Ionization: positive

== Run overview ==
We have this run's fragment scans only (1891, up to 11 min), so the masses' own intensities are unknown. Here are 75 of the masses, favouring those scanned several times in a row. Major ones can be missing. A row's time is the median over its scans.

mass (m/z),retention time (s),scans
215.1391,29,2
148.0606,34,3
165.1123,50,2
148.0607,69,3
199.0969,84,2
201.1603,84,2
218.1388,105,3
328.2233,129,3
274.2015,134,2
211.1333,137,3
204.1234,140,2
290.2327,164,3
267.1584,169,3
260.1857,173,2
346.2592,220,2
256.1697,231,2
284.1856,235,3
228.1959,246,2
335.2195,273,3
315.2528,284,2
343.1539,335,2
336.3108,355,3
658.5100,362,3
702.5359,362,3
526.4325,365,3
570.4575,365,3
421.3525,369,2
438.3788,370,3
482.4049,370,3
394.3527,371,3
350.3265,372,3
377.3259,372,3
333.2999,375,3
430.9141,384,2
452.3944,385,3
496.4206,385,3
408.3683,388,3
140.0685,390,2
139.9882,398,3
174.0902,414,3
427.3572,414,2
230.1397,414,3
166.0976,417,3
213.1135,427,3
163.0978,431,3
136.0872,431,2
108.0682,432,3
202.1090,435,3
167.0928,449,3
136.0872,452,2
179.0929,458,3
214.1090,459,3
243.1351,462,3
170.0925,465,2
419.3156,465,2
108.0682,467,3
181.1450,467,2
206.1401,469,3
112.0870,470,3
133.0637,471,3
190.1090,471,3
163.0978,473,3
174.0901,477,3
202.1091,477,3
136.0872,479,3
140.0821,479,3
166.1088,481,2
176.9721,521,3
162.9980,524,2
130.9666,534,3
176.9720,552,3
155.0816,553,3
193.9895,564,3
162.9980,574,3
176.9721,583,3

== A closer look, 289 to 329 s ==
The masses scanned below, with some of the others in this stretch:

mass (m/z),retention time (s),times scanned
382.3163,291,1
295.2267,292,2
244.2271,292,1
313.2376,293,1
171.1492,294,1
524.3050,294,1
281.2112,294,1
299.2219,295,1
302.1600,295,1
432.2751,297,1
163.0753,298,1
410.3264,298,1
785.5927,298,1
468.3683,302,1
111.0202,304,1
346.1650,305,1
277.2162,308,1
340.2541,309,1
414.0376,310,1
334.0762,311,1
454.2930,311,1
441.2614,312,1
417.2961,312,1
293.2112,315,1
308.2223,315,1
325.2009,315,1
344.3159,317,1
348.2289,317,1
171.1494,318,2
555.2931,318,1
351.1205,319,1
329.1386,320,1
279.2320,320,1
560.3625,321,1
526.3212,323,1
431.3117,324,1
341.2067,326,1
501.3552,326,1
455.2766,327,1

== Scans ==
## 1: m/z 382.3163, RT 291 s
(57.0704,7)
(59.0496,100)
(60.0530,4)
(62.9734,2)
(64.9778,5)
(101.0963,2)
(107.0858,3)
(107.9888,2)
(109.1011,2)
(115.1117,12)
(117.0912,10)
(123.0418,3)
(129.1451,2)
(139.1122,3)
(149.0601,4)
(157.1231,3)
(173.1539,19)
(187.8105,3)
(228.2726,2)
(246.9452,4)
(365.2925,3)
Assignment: Ion C19H44NO6+, likely [M+NH4]+ of C19H40O6; structure open. Class: Organooxygen compounds.
Annotated peaks: m/z 173.1539 C10H21O2+; m/z 117.0912 C6H13O2+; m/z 115.1117 C7H15O+; m/z 59.0496 C3H7O+; m/z 57.0704 C4H9+
Candidates for C19H40O6 [M+NH4]+, with the chance of each: 5,8,11,14-tetramethyl-4,7,10,13,16-pentaoxaicosan-2-ol, CCCCOCC(C)OCC(C)OCC(C)OCC(C)OCC(C)O: 21%; CCCCOC(C)COC(C)COC(C)COC(C)COC(C)CO: 10%; CC(C)COC(C)COC(C)COC(C)COC(C)COC(C)CO: 6%; none of these: 63%

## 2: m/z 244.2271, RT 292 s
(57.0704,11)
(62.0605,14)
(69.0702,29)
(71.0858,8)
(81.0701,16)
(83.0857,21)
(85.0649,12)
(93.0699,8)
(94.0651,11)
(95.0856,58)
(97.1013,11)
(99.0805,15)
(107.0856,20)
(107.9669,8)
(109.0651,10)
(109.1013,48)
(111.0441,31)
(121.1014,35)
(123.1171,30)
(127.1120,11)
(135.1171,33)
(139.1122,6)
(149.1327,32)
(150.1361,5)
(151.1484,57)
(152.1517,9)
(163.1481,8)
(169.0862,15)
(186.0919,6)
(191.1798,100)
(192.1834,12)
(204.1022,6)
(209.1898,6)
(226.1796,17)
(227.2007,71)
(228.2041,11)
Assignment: Ion formula C14H30NO2+; adduct and structure open.
Annotated peaks: m/z 227.2007 C14H27O2+ loss of NH3; m/z 209.1898 C14H25O+ loss of H2O + NH3; m/z 191.1798 C14H23+ loss of 2 H2O + NH3; m/z 163.1481 C12H19+; m/z 151.1484 C11H19+; m/z 149.1327 C11H17+; m/z 127.1120 C8H15O+ loss of C6H15NO; m/z 123.1171 C9H15+; m/z 121.1014 C9H13+; m/z 109.1013 C8H13+; m/z 109.0651 C7H9O+; m/z 107.0856 C8H11+; m/z 99.0805 C6H11O+ loss of C8H19NO; m/z 97.1013 C7H13+ loss of C7H17NO2; m/z 95.0856 C7H11+; m/z 93.0699 C7H9+; m/z 85.0649 C5H9O+ loss of C9H21NO; m/z 83.0857 C6H11+ loss of C8H19NO2; m/z 81.0701 C6H9+; m/z 71.0858 C5H11+ loss of C9H19NO2; m/z 69.0702 C5H9+ loss of C9H21NO2; m/z 57.0704 C4H9+ loss of C10H21NO2

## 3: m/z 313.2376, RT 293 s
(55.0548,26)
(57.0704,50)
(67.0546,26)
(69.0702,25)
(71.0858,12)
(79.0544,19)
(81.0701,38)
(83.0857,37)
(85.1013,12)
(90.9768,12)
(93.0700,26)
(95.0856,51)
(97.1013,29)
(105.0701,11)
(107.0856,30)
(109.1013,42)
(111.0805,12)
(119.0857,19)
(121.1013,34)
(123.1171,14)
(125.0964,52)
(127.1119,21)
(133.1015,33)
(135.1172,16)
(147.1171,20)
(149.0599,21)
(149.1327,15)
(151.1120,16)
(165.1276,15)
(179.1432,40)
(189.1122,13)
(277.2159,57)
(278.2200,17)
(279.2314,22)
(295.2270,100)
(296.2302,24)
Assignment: Ion C18H33O4+, likely [M+H]+ of C18H32O4; structure open.
Annotated peaks: m/z 295.2270 C18H31O3+ loss of H2O; m/z 277.2159 C18H29O2+ loss of 2 H2O; m/z 189.1122 C9H17O4+ loss of C9H16; m/z 179.1432 C12H19O+ loss of C6H14O3; m/z 165.1276 C11H17O+ loss of C7H16O3; m/z 151.1120 C10H15O+ loss of C8H18O3; m/z 149.1327 C11H17+ loss of C7H16O4; m/z 149.0599 C9H9O2+; m/z 147.1171 C11H15+; m/z 135.1172 C10H15+ loss of C8H18O4; m/z 133.1015 C10H13+; m/z 127.1119 C8H15O+ loss of C10H18O3; m/z 125.0964 C8H13O+ loss of C10H20O3; m/z 123.1171 C9H15+ loss of C9H18O4; m/z 121.1013 C9H13+ loss of C9H20O4; m/z 119.0857 C9H11+; m/z 111.0805 C7H11O+; m/z 109.1013 C8H13+; m/z 107.0856 C8H11+; m/z 105.0701 C8H9+; m/z 97.1013 C7H13+; m/z 95.0856 C7H11+; m/z 93.0700 C7H9+; m/z 85.1013 C6H13+; m/z 83.0857 C6H11+; m/z 81.0701 C6H9+; m/z 79.0544 C6H7+; m/z 71.0858 C5H11+; m/z 69.0702 C5H9+; m/z 67.0546 C5H7+; m/z 57.0704 C4H9+; m/z 55.0548 C4H7+

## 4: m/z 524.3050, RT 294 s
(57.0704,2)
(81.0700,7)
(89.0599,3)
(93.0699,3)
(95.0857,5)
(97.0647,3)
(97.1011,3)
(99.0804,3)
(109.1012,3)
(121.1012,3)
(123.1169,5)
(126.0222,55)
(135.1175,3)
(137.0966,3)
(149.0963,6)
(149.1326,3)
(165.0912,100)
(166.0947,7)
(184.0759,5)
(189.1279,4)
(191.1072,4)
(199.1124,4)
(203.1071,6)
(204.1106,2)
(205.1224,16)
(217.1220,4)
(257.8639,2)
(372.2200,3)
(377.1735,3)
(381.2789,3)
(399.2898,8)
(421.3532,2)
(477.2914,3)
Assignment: Ion formula C28H46NO6S+; adduct and structure open.
Annotated peaks: m/z 399.2898 C26H39O3+ loss of C2H7NO3S; m/z 217.1220 C14H17O2+; m/z 205.1224 C13H17O2+; m/z 203.1071 C13H15O2+; m/z 184.0759 C12H10NO+; m/z 165.0912 C10H13O2+; m/z 149.0963 C10H13O+; m/z 126.0222 C2H8NO3S+; m/z 123.1169 C9H15+; m/z 95.0857 C7H11+; m/z 81.0700 C6H9+

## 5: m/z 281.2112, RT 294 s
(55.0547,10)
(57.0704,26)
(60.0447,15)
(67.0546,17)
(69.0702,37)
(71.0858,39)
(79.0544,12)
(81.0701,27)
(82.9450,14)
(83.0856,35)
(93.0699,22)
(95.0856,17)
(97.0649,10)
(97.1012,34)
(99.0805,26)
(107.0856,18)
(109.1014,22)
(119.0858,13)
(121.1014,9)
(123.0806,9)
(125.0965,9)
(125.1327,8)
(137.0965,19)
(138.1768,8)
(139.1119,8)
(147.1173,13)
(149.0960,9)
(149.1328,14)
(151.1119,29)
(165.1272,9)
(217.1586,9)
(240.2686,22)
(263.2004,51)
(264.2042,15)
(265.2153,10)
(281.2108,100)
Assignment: Ion formula C17H29O3+; adduct and structure open.
Annotated peaks: m/z 281.2108 C17H29O3+ (precursor); m/z 263.2004 C17H27O2+ loss of H2O; m/z 217.1586 C15H21O+; m/z 165.1272 C11H17O+ loss of C6H12O2; m/z 151.1119 C10H15O+ loss of C7H14O2; m/z 149.1328 C11H17+ loss of C6H12O3; m/z 149.0960 C10H13O+ loss of C7H16O2; m/z 147.1173 C11H15+ loss of C6H14O3; m/z 139.1119 C9H15O+ loss of C8H14O2; m/z 137.0965 C9H13O+ loss of C8H16O2; m/z 125.1327 C9H17+ loss of C8H12O3; m/z 125.0965 C8H13O+ loss of C9H16O2; m/z 123.0806 C8H11O+ loss of C9H18O2; m/z 121.1014 C9H13+ loss of C8H16O3; m/z 119.0858 C9H11+ loss of C8H18O3; m/z 109.1014 C8H13+ loss of C9H16O3; m/z 107.0856 C8H11+ loss of C9H18O3; m/z 99.0805 C6H11O+ loss of C11H18O2; m/z 97.1012 C7H13+ loss of C10H16O3; m/z 97.0649 C6H9O+ loss of C11H20O2; m/z 95.0856 C7H11+ loss of C10H18O3; m/z 93.0699 C7H9+ loss of C10H20O3; m/z 83.0856 C6H11+ loss of C11H18O3; m/z 81.0701 C6H9+; m/z 79.0544 C6H7+; m/z 71.0858 C5H11+; m/z 69.0702 C5H9+; m/z 67.0546 C5H7+; m/z 57.0704 C4H9+; m/z 55.0547 C4H7+

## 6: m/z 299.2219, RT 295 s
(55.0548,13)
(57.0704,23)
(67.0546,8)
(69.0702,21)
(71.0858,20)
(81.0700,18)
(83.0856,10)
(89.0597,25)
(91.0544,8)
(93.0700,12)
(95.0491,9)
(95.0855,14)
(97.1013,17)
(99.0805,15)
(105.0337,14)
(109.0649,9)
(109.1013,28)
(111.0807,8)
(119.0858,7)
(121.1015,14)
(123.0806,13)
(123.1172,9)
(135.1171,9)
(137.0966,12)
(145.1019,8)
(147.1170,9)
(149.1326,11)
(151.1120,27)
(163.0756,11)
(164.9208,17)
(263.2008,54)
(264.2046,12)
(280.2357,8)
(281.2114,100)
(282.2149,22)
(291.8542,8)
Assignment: Ion C17H31O4+, likely [M+H]+ of C17H30O4; structure open.
Annotated peaks: m/z 281.2114 C17H29O3+ loss of H2O; m/z 263.2008 C17H27O2+ loss of 2 H2O; m/z 163.0756 C10H11O2+; m/z 151.1120 C10H15O+ loss of C7H16O3; m/z 149.1326 C11H17+ loss of C6H14O4; m/z 147.1170 C11H15+; m/z 145.1019 C11H13+; m/z 137.0966 C9H13O+ loss of C8H18O3; m/z 135.1171 C10H15+ loss of C7H16O4; m/z 123.1172 C9H15+ loss of C8H16O4; m/z 123.0806 C8H11O+ loss of C9H20O3; m/z 121.1015 C9H13+ loss of C8H18O4; m/z 119.0858 C9H11+; m/z 111.0807 C7H11O+ loss of C10H20O3; m/z 109.1013 C8H13+ loss of C9H18O4; m/z 109.0649 C7H9O+ loss of C10H22O3; m/z 105.0337 C7H5O+; m/z 99.0805 C6H11O+; m/z 97.1013 C7H13+; m/z 95.0855 C7H11+; m/z 95.0491 C6H7O+; m/z 93.0700 C7H9+; m/z 91.0544 C7H7+; m/z 83.0856 C6H11+; m/z 81.0700 C6H9+; m/z 71.0858 C5H11+; m/z 69.0702 C5H9+; m/z 67.0546 C5H7+; m/z 57.0704 C4H9+; m/z 55.0548 C4H7+

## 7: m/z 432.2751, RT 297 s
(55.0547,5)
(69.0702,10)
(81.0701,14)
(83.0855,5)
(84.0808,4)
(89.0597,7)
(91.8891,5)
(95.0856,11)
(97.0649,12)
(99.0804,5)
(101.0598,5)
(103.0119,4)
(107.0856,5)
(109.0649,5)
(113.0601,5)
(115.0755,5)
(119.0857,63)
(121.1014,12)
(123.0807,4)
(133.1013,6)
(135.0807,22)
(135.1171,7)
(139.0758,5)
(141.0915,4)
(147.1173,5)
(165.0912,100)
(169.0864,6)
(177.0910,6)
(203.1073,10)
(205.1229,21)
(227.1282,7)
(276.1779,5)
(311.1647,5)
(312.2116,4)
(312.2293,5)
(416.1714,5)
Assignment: Best ion formula, uncertain: C25H38NO5+.
Annotated peaks: m/z 227.1282 C12H19O4+; m/z 205.1229 C13H17O2+; m/z 203.1073 C13H15O2+; m/z 177.0910 C11H13O2+; m/z 169.0864 C9H13O3+; m/z 165.0912 C10H13O2+; m/z 147.1173 C11H15+; m/z 141.0915 C8H13O2+; m/z 139.0758 C8H11O2+; m/z 135.1171 C10H15+; m/z 135.0807 C9H11O+; m/z 133.1013 C10H13+; m/z 123.0807 C8H11O+; m/z 121.1014 C9H13+; m/z 119.0857 C9H11+; m/z 115.0755 C6H11O2+; m/z 113.0601 C6H9O2+; m/z 109.0649 C7H9O+; m/z 107.0856 C8H11+; m/z 101.0598 C5H9O2+; m/z 99.0804 C6H11O+; m/z 97.0649 C6H9O+; m/z 95.0856 C7H11+; m/z 83.0855 C6H11+; m/z 81.0701 C6H9+; m/z 69.0702 C5H9+; m/z 55.0547 C4H7+

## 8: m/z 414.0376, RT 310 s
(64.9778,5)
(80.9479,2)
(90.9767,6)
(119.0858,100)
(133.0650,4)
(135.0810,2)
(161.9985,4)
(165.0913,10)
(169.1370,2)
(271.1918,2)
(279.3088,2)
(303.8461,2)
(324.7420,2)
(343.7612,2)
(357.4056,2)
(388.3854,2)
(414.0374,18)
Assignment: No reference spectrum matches. Formula: undetermined. Low-mass fragments fit 165.0913 C10H13O2+, 119.0858 C9H11+.

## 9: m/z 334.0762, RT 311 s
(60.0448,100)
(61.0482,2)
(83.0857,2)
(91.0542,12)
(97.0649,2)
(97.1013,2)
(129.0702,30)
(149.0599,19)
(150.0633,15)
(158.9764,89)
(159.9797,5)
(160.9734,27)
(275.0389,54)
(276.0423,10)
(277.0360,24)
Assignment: Ion C18H18Cl2NO+, likely [M+H]+ of C18H17Cl2NO; structure open.
Annotated peaks: m/z 275.0389 C16H13Cl2+ loss of C2H5NO; m/z 158.9764 C7H5Cl2+ loss of C11H13NO; m/z 129.0702 C10H9+; m/z 91.0542 C7H7+; m/z 60.0448 C2H6NO+
Candidates for C18H17Cl2NO [M+H]+, with the chance of each: CC(=O)NC1CCC(c2ccc(Cl)c(Cl)c2)c2ccccc21: 49%; CN(C=O)C1CCC(c2ccc(Cl)c(Cl)c2)c2ccccc21: 8%; none of these: 43%

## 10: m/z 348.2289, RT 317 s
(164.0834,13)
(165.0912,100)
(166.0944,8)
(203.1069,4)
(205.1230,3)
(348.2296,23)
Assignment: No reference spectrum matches. Formula candidates: C19H30N3O3+ 0.37; C17H35NO4P+ 0.08.

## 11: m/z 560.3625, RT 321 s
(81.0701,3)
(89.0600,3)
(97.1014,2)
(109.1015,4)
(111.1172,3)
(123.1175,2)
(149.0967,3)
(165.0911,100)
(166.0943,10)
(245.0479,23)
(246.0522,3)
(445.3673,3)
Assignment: Ion C29H54NO7S+, likely [M+NH4]+ of C29H50O7S; structure open. Class: Prenol lipids.
Annotated peaks: m/z 245.0479 C10H13O5S+; m/z 165.0911 C10H13O2+

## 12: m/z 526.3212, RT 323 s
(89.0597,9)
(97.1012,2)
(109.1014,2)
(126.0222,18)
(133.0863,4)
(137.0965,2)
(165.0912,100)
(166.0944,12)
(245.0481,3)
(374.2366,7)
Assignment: Ion C28H48NO6S+, likely [M+H]+ of C28H47NO6S; structure open. Class: Prenol lipids.
Annotated peaks: m/z 374.2366 C19H36NO4S+ loss of C9H12O2; m/z 165.0912 C10H13O2+; m/z 126.0222 C2H8NO3S+
Candidates for C28H47NO6S [M+H]+, with the chance of each: Cc1c(C)c2c(c(C)c1O)CCC(C)(CCCC(C)CCCC(C)CCC(=O)NCCS(=O)(=O)O)O2 (in silico): 17%; none of these: 83%

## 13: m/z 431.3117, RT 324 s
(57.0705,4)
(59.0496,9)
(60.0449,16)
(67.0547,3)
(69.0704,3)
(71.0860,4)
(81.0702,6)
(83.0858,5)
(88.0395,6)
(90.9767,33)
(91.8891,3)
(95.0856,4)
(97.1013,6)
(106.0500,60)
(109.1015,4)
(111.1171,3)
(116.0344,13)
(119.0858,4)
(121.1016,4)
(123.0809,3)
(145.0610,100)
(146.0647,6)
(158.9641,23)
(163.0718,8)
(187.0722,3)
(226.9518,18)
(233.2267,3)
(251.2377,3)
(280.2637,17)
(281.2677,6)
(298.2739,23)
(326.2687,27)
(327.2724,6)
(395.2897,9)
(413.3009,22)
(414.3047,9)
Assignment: Ion C22H43N2O6+, likely [M+H]+ of C22H42N2O6; structure open. Class: Carboxylic acids and derivatives.
Annotated peaks: m/z 413.3009 C22H41N2O5+ loss of H2O; m/z 395.2897 C22H39N2O4+ loss of 2 H2O; m/z 326.2687 C19H36NO3+ loss of C3H7NO3; m/z 298.2739 C18H36NO2+ loss of C4H7NO4; m/z 280.2637 C18H34NO+ loss of C4H9NO5; m/z 163.0718 C5H11N2O4+; m/z 145.0610 C5H9N2O3+; m/z 119.0858 C9H11+; m/z 116.0344 C4H6NO3+; m/z 109.1015 C8H13+; m/z 106.0500 C3H8NO3+; m/z 97.1013 C7H13+; m/z 95.0856 C7H11+; m/z 88.0395 C3H6NO2+; m/z 83.0858 C6H11+; m/z 81.0702 C6H9+; m/z 60.0449 C2H6NO+; m/z 59.0496 C3H7O+

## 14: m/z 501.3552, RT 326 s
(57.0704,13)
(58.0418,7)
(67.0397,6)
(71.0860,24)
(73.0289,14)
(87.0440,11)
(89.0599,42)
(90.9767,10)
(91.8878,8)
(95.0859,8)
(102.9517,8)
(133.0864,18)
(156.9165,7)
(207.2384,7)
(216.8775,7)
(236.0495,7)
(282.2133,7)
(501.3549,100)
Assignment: Ion C29H50NaO5+, likely [M+Na]+ of C29H50O5; structure open. Class: Prenol lipids. This ion alone may not settle the call.
Annotated peaks: m/z 501.3549 C29H50NaO5+ (precursor); m/z 95.0859 C7H11+; m/z 87.0440 C4H7O2+; m/z 73.0289 C3H5O2+; m/z 71.0860 C5H11+; m/z 57.0704 C4H9+

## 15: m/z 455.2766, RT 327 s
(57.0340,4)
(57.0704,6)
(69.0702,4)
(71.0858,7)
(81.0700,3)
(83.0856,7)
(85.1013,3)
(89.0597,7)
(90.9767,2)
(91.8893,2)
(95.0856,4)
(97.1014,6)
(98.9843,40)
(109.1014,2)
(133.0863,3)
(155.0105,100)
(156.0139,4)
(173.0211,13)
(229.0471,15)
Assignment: Ion formula C21H44O8P+; adduct and structure open. Class: Glycerophospholipids.
Annotated peaks: m/z 229.0471 C6H14O7P+; m/z 173.0211 C3H10O6P+; m/z 155.0105 C3H8O5P+; m/z 98.9843 H4O4P+; m/z 97.1014 C7H13+; m/z 89.0597 C4H9O2+; m/z 83.0856 C6H11+; m/z 71.0858 C5H11+; m/z 57.0704 C4H9+

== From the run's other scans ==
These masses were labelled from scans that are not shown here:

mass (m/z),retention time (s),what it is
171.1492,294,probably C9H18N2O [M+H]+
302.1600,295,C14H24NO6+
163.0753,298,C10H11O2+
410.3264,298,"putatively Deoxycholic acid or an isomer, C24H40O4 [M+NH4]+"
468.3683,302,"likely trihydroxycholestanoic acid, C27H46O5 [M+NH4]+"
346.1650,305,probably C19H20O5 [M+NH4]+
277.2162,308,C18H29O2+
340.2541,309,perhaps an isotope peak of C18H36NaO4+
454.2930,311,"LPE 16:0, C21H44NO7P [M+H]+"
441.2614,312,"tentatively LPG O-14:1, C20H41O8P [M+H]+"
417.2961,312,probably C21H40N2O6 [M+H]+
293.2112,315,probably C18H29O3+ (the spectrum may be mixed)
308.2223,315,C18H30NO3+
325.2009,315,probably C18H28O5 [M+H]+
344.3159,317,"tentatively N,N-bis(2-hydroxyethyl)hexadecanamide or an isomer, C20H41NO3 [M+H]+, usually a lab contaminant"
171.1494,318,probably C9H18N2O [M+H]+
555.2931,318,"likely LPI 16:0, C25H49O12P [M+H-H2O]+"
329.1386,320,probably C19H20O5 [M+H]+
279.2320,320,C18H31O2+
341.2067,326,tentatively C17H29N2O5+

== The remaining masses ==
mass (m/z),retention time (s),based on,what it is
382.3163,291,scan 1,probably C19H40O6 [M+NH4]+
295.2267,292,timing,probably [M+H-H2O]+ of the molecule that gives 313.2376 (C18H32O4)
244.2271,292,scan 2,C14H30NO2+
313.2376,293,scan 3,probably C18H32O4 [M+H]+
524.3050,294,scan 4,C28H46NO6S+
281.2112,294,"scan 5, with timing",probably [M+H-H2O]+ of the molecule that gives 299.2219 (C17H30O4)
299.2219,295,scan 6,probably C17H30O4 [M+H]+
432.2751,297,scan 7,tentatively C25H38NO5+
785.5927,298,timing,probably [2M+H]+ of the molecule that gives 410.3264 (putatively Deoxycholic acid or an isomer)
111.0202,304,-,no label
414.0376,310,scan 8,no label
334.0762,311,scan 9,probably C18H17Cl2NO [M+H]+
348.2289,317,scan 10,no label
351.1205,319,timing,probably [M+Na]+ of the molecule that gives 329.1386 (C19H20O5)
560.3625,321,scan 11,probably C29H50O7S [M+NH4]+
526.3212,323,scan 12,probably C28H47NO6S [M+H]+
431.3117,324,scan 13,probably C22H42N2O6 [M+H]+
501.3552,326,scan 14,probably C29H50O5 [M+Na]+
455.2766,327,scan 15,C21H44O8P+

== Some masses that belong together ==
- At 293 s, 2 masses probably come from one molecule, C18H32O4: 313.2376 [M+H]+ and 295.2267 [M+H-H2O]+.
- At 295 s, 2 masses probably come from one molecule, C17H30O4: 299.2219 [M+H]+ and 281.2112 [M+H-H2O]+.
- At 298 s, 2 masses probably come from one molecule, putatively Deoxycholic acid or an isomer (C24H40O4): 410.3264 [M+NH4]+ and 785.5927 [2M+H]+.
- At 320 s, 2 masses probably come from one molecule, C19H20O5: 329.1386 [M+H]+ and 351.1205 [M+Na]+.